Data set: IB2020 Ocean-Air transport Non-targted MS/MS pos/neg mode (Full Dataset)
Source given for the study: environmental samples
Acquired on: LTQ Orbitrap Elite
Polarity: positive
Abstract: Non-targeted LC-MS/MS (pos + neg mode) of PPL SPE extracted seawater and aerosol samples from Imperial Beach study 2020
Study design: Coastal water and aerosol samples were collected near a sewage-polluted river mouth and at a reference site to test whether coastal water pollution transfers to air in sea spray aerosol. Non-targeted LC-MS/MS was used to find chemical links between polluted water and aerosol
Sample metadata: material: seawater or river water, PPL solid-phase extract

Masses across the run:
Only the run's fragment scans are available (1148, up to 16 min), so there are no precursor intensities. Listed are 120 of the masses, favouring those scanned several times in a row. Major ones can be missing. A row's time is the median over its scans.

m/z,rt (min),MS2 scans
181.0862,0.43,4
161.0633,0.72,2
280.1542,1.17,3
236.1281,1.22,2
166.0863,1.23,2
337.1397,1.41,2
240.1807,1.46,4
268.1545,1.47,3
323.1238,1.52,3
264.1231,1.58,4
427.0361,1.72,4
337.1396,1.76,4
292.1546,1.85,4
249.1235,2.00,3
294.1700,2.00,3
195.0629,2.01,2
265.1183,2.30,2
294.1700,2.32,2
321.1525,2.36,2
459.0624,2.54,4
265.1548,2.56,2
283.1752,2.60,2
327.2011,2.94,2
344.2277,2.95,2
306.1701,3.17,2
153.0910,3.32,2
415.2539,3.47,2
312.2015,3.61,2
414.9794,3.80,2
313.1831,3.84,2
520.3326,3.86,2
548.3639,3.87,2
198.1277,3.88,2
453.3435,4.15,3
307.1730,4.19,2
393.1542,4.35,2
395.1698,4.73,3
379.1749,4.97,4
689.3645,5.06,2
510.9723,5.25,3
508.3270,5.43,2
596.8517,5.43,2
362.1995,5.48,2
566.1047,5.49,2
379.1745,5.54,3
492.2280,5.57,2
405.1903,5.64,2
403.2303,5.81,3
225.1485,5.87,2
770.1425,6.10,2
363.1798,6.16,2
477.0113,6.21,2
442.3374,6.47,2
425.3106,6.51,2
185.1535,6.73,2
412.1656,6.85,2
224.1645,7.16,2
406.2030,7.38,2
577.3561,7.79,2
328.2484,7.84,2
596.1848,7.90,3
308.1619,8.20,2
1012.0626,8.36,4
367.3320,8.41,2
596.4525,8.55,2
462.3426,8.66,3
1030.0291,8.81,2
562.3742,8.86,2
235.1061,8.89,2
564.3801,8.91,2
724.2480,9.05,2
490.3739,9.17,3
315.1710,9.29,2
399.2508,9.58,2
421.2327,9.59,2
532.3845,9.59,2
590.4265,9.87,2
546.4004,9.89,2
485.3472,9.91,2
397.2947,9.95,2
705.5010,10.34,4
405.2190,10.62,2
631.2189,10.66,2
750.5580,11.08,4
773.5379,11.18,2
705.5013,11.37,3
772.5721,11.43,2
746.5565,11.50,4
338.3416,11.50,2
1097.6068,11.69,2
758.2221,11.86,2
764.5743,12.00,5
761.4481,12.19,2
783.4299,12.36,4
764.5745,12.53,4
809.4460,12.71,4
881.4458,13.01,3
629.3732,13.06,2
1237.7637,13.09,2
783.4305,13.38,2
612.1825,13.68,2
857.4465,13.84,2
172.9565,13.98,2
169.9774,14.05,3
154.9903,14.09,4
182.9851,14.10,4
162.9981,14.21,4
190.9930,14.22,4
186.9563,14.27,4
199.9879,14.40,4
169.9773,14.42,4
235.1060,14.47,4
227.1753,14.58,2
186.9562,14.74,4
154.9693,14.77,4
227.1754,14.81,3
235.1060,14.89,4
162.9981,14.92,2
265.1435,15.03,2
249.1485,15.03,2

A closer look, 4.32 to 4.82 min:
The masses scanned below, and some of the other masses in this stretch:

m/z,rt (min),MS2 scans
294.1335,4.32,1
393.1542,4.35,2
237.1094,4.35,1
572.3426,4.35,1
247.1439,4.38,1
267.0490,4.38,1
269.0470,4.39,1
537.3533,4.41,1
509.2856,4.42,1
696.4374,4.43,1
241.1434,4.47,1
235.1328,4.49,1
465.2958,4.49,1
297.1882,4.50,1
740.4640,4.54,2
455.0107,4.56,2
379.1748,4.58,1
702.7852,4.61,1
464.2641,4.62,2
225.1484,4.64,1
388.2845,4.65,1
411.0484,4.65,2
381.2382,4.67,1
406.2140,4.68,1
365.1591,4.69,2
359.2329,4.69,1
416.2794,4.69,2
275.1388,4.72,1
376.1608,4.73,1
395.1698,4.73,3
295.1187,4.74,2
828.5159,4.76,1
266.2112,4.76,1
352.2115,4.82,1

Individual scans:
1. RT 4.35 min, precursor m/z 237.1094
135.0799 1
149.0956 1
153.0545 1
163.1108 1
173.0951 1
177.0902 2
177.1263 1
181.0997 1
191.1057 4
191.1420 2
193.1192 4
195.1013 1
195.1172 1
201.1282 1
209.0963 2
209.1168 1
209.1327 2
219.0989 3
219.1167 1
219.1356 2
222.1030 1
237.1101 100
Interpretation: Ion formula probably C11H18NaO4+.

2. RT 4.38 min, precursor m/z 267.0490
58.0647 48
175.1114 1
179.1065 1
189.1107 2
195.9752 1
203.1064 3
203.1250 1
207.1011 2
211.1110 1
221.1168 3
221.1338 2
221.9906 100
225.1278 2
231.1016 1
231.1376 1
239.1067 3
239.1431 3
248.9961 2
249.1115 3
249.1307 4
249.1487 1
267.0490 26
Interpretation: [M+H]+ of C12H15BrN2; best candidate, uncertain: 5-Bromo-DMT, CN(C)CCc1c[nH]c2ccc(Br)cc12. Estimated probability 0.52. Likely class: Indoles and derivatives.
Fragment ions:
  267.0490 C12H16BrN2+ precursor
  221.9906 C10H9BrN+ (loss of C2H7N)
  58.0647 C3H8N+
Chance of each structure for C12H15BrN2 [M+H]+:
  5-Bromo-DMT, CN(C)CCc1c[nH]c2ccc(Br)cc12 52%
  2-(6-bromo-1H-indol-3-yl)-N,N-dimethylethanamine, CN(C)CCc1c[nH]c2cc(Br)ccc12 10%
  other 38%

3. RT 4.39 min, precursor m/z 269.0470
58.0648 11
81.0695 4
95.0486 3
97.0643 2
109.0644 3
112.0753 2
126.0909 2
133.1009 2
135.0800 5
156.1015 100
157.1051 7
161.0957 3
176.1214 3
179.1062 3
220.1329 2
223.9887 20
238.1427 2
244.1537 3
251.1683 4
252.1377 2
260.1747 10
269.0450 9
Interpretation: Losses from the precursor: C2H7N to 223.9887. Fragments with one fitting formula: 58.0648 C3H8N+. No confident formula. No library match.

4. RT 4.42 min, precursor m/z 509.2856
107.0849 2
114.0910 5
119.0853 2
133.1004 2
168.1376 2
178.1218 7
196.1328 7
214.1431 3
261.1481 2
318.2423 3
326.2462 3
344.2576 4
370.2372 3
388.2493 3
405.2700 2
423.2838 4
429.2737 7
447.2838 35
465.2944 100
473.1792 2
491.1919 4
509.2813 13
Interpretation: Ion formula probably C26H41N2O8+. Estimated probability 0.53.
Fragment ions:
  509.2813 C26H41N2O8+ precursor
  465.2944 C25H41N2O6+ (loss of CO2)
  447.2838 C25H39N2O5+ (loss of CH2O3)
  429.2737 C25H37N2O4+ (loss of CH4O4)
  423.2838 C23H39N2O5+ (loss of C3H2O3)
  344.2576 C22H34NO2+
  196.1328 C11H18NO2+
  178.1218 C11H16NO+
  114.0910 C6H12NO+

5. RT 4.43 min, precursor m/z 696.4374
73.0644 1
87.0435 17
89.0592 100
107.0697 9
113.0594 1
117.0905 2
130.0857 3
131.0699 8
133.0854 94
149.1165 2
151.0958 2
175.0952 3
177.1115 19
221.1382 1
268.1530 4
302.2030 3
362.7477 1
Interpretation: [M+NH4]+ of C30H62O16, probably HO-PEG15-OH, OCCOCCOCCOCCOCCOCCOCCOCCOCCOCCOCCOCCOCCOCCOCCO. Estimated probability 0.89. Likely class: Organooxygen compounds.
Fragment ions:
  177.1115 C8H17O4+ (piece *CCOCCOCCOCCO)
  133.0854 C6H13O3+ (piece *CCOCCOCCO)
  131.0699 C6H11O3+
  107.0697 C4H11O3+ (piece *OCCOCCO)
  89.0592 C4H9O2+ (piece *CCOCCO)
  87.0435 C4H7O2+
Chance of each structure for C30H62O16 [M+NH4]+:
  HO-PEG15-OH, OCCOCCOCCOCCOCCOCCOCCOCCOCCOCCOCCOCCOCCOCCOCCO 89%
  other 11%

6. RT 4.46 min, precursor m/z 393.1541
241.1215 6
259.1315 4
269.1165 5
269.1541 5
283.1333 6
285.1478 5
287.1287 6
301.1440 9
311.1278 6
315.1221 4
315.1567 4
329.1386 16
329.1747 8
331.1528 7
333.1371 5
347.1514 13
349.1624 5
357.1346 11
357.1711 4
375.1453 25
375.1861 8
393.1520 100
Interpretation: The ion is C20H25O8+. A better scan would help confirm this.

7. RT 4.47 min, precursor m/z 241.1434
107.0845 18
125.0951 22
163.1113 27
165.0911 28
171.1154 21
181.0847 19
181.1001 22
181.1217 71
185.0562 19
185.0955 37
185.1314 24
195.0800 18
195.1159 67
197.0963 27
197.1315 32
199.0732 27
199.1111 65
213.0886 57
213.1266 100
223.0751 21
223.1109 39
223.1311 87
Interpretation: Ion formula probably C13H21O4+. The call may need more than this one scan.

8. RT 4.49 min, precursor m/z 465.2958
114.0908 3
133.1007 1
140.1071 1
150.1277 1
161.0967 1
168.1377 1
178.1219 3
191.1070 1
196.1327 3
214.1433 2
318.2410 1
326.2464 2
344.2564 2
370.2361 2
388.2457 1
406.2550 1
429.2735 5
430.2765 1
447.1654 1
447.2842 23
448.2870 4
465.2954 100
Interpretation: The ion is C25H41N2O6+. A better scan would help confirm this. Estimated probability 0.96.
Fragment ions:
  465.2954 C25H41N2O6+ precursor
  447.2842 C25H39N2O5+ (loss of H2O)
  429.2735 C25H37N2O4+ (loss of 2 H2O)
  388.2457 C23H34NO4+ (loss of C2H7NO2)
  370.2361 C23H32NO3+
  344.2564 C22H34NO2+
  326.2464 C22H32NO+
  318.2410 C20H32NO2+
  214.1433 C11H20NO3+
  196.1327 C11H18NO2+
  178.1219 C11H16NO+
  168.1377 C10H18NO+
  150.1277 C10H16N+
  133.1007 C10H13+
  114.0908 C6H12NO+

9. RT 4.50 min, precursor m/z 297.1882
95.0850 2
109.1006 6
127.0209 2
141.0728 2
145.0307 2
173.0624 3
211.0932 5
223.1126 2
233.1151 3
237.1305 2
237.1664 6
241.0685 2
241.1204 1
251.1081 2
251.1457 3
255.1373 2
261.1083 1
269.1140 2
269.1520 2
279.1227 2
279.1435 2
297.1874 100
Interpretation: Losses from the precursor: C2H6O to 251.1457, C2H4O2 to 237.1664. Fragments with one fitting formula: 109.1006 C8H13+, 95.0850 C7H11+. No confident formula. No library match.

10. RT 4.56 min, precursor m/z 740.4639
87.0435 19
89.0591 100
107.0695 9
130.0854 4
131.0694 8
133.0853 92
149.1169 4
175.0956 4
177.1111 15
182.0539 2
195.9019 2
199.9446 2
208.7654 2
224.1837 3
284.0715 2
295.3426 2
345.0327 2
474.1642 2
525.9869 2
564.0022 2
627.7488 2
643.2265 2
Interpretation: [M+NH4]+ of C32H66O17, probably HO-PEG16-OH, OCCOCCOCCOCCOCCOCCOCCOCCOCCOCCOCCOCCOCCOCCOCCOCCO. Estimated probability 0.82. Likely class: Organooxygen compounds.
Fragment ions:
  177.1111 C8H17O4+ (piece *CCOCCOCCOCCO)
  133.0853 C6H13O3+ (piece *CCOCCOCCO)
  131.0694 C6H11O3+
  107.0695 C4H11O3+ (piece *OCCOCCO)
  89.0591 C4H9O2+ (piece *CCOCCO)
  87.0435 C4H7O2+
Chance of each structure for C32H66O17 [M+NH4]+:
  HO-PEG16-OH, OCCOCCOCCOCCOCCOCCOCCOCCOCCOCCOCCOCCOCCOCCOCCOCCO 82%
  other 18%

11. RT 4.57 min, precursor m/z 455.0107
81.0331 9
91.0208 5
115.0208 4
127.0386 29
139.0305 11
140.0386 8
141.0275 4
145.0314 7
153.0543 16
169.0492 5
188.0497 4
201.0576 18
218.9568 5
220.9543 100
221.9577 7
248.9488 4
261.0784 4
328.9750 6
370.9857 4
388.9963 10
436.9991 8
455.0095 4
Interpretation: Fragments with one fitting formula: 153.0543 C8H9O3+, 127.0386 C6H7O3+, 81.0331 C5H5O+. No confident formula. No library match.

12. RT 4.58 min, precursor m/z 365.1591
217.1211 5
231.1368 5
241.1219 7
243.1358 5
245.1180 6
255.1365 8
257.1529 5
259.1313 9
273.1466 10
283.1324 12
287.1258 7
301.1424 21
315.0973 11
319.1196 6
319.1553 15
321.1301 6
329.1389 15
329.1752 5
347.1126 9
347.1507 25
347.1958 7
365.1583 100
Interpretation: C19H25O7+; most likely C19H24O7 as [M+H]+. No structure assigned. A better scan would help confirm this. Estimated probability 0.74.
Fragment ions:
  365.1583 C19H25O7+ precursor
  301.1424 C18H21O4+ (loss of CH2O2 + H2O)
  287.1258 C17H19O4+ (loss of C2H6O3)
  283.1324 C18H19O3+
  273.1466 C17H21O3+ (loss of C2H4O4)
  259.1313 C16H19O3+
  257.1529 C17H21O2+
  255.1365 C17H19O2+
  241.1219 C16H17O2+
  231.1368 C15H19O2+
  217.1211 C14H17O2+
Chance of each structure for C19H24O7 [M+H]+:
  6alpha-hydroxyeurycomalactone, CC1=CC(=O)C(O)C2(C)C1C(O)C(=O)C1(C)C3C(=O)OC(C3C)C(O)C12 18%
  CC1C2OC(=O)C1C1(C)C(=O)C=C3C4(C)OC4C(O)C(O)C3(C)C1C2O 5%
  other 77%

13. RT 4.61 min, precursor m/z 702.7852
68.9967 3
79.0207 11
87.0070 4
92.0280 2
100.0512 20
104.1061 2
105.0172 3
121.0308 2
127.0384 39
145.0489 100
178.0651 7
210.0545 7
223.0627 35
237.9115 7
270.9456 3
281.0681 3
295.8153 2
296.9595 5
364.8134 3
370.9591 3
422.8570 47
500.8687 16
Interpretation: Fragments with one fitting formula: 145.0489 C6H9O4+, 127.0384 C6H7O3+. No confident formula. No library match.

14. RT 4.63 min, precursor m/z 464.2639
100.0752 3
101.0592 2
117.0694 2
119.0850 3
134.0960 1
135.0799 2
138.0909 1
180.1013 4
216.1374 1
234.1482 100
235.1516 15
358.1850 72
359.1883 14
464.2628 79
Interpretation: Ion formula probably C25H38NO7+. Estimated probability 0.54.
Fragment ions:
  464.2628 C25H38NO7+ precursor
  358.1850 C17H28NO7+
  234.1482 C14H20NO2+

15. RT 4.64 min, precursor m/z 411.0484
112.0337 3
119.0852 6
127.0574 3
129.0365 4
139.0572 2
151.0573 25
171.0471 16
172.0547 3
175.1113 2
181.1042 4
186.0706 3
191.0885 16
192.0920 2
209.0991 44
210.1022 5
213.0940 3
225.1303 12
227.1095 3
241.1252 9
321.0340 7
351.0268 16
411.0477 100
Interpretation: Losses from the precursor: C2H4O2 to 351.0268. Candidate ion formulas, none certain: C16H20BrN4O2S+ 0.67; C19H20ClO4S2+ 0.09. Top candidate: [M+H]+ of C16H19BrN4O2S. If C16H20BrN4O2S+: fragment formulas: 351.0268 C14H16BrN4S+, 321.0340 C13H14BrN4O+, 227.1095 C12H19O2S+, 213.0940 C11H17O2S+, 209.0991 C12H17OS+, 191.0885 C12H15S+, 181.1042 C11H17S+, 175.1113 C12H15O+, 171.0471 C8H11O2S+, 151.0573 C9H11S+, 139.0572 C8H11S+, 129.0365 C6H9OS+, 127.0574 C7H11S+, 119.0852 C9H11+. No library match.

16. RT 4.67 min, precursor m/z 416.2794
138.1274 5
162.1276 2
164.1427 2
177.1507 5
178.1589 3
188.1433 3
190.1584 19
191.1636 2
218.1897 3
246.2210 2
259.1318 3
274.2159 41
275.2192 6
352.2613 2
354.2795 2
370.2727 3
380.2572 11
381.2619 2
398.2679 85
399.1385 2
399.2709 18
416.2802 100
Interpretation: C25H38NO4+; most likely C25H37NO4 as [M+H]+. No structure assigned. Estimated probability 0.91.
Fragment ions:
  416.2802 C25H38NO4+ precursor
  398.2679 C25H36NO3+ (loss of H2O)
  380.2572 C25H34NO2+ (loss of 2 H2O)
  274.2159 C18H28NO+
  259.1318 C16H19O3+
  190.1584 C13H20N+
  138.1274 C9H16N+
Chance of each structure for C25H37NO4 [M+H]+:
  Cytochrysin B, CC1=CC2C=C(C)C(C)C3C(CC(C)C)NC(=O)C23OC(=O)C=CC(O)CC(C)C1 7%
  Phomacin C, CC1=CC2C=C(C)C(C)C3C(CC(C)C)NC(=O)C23C(=O)C=CC(O)CC(CO)C1 5%
  other 88%

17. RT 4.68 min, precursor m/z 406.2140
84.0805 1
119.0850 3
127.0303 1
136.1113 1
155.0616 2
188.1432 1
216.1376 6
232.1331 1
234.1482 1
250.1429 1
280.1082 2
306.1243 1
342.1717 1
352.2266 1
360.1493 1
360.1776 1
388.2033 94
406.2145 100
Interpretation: C23H33ClNO3+; most likely C23H32ClNO3 as [M+H]+. No structure assigned. Estimated probability 0.82.
Fragment ions:
  406.2145 C23H33ClNO3+ precursor
  388.2033 C23H31ClNO2+ (loss of H2O)
  216.1376 C14H18NO+
Chance of each structure for C23H32ClNO3 [M+H]+:
  halichlorine, CC1C=CC(O)C=C(Cl)CCOC(=O)C2=CCC3CCCC4(CCCC14)N3C2 46%
  other 54%

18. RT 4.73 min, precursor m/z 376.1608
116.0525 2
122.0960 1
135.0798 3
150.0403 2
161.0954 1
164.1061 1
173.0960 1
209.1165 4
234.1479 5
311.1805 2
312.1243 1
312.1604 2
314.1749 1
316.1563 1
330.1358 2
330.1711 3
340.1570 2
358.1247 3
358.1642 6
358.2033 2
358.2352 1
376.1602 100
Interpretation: Fragments with one fitting formula: 164.1061 C10H14NO+, 135.0798 C9H11O+, 122.0960 C8H12N+. No confident formula. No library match.

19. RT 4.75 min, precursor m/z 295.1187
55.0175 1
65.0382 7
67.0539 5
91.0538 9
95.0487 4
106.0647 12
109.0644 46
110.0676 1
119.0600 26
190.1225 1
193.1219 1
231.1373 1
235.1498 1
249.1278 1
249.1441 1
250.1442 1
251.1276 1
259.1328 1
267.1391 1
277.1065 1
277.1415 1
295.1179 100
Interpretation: C16H15N4O2+; most likely C16H14N4O2 as [M+H]+. No structure assigned. Estimated probability 0.79.
Fragment ions:
  295.1179 C16H15N4O2+ precursor
  119.0600 C7H7N2+
  109.0644 C7H9O+
  106.0647 C7H8N+
  95.0487 C6H7O+
  91.0538 C7H7+
  67.0539 C5H7+
  65.0382 C5H5+

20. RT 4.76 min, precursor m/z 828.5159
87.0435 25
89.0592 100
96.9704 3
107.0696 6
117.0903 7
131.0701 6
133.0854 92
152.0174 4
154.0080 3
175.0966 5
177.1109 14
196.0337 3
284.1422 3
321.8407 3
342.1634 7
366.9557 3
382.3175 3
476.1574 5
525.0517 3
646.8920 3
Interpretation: [M+NH4]+ of C36H74O19; best candidate, uncertain: OCCOCCOCCOCCOCCOCCOCCOCCOCCOCCOCCOCCOCCOCCOCCOCCOCCOCCO. Estimated probability 0.69. Likely class: Organooxygen compounds.
Fragment ions:
  177.1109 C8H17O4+
  175.0966 C8H15O4+
  133.0854 C6H13O3+
  131.0701 C6H11O3+
  117.0903 C6H13O2+
  107.0696 C4H11O3+
  89.0592 C4H9O2+
  87.0435 C4H7O2+
Chance of each structure for C36H74O19 [M+NH4]+:
  OCCOCCOCCOCCOCCOCCOCCOCCOCCOCCOCCOCCOCCOCCOCCOCCOCCOCCO 69%
  other 31%

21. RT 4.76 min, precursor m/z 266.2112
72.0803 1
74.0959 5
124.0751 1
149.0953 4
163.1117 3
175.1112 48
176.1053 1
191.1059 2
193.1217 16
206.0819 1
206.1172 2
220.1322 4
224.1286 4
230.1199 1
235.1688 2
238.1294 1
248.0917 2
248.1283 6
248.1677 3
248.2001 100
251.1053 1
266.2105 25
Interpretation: C16H28NO2+; most likely C16H27NO2 as [M+H]+. No structure assigned. Estimated probability 0.75.
Fragment ions:
  266.2105 C16H28NO2+ precursor
  248.2001 C16H26NO+ (loss of H2O)
  193.1217 C12H17O2+ (loss of C4H11N)
  149.0953 C10H13O+
  74.0959 C4H12N+

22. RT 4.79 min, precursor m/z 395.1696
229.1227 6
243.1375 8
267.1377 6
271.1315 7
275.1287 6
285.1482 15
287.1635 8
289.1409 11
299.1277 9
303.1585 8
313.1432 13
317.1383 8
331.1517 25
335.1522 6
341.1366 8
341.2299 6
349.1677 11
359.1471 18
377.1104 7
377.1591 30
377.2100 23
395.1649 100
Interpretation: Losses from the precursor: 2 H2O to 359.1471, 3 H2O to 341.1366, CH2O2 + H2O to 331.1517. No confident formula. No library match.

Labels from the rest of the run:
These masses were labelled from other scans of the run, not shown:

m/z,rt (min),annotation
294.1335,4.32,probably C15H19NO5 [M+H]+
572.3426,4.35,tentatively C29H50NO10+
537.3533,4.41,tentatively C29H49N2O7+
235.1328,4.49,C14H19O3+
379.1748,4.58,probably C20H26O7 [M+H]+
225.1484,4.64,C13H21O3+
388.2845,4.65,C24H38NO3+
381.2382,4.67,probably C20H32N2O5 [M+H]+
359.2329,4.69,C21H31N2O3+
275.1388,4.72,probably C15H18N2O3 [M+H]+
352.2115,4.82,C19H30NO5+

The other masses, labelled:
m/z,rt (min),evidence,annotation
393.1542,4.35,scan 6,probably C20H25O8+
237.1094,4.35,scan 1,tentatively C11H18NaO4+
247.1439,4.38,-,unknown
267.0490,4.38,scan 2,"tentatively 5-Bromo-DMT, C12H15BrN2 [M+H]+"
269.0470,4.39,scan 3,unknown
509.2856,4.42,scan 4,tentatively C26H41N2O8+
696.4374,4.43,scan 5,"likely HO-PEG15-OH, C30H62O16 [M+NH4]+, usually a lab contaminant"
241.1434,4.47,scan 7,tentatively C13H21O4+
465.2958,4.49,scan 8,probably C25H41N2O6+
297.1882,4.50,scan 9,unknown
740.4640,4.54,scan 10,"likely HO-PEG16-OH, C32H66O17 [M+NH4]+, usually a lab contaminant"
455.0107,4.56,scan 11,unknown
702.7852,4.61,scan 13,unknown
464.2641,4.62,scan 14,tentatively C25H38NO7+
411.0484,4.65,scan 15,unknown
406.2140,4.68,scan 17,probably C23H32ClNO3 [M+H]+
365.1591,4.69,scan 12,probably C19H24O7 [M+H]+
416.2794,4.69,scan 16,probably C25H37NO4 [M+H]+
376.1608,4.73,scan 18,unknown
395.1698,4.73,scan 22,unknown
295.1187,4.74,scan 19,probably C16H14N4O2 [M+H]+
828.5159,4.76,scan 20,"tentatively OCCOCCOCCOCCOCCOCCOCCOCCOCCOCCOCCOCCOCCOCCOCCOCCOCCOCCO, C36H74O19 [M+NH4]+, usually a lab contaminant"
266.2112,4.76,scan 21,probably C16H27NO2 [M+H]+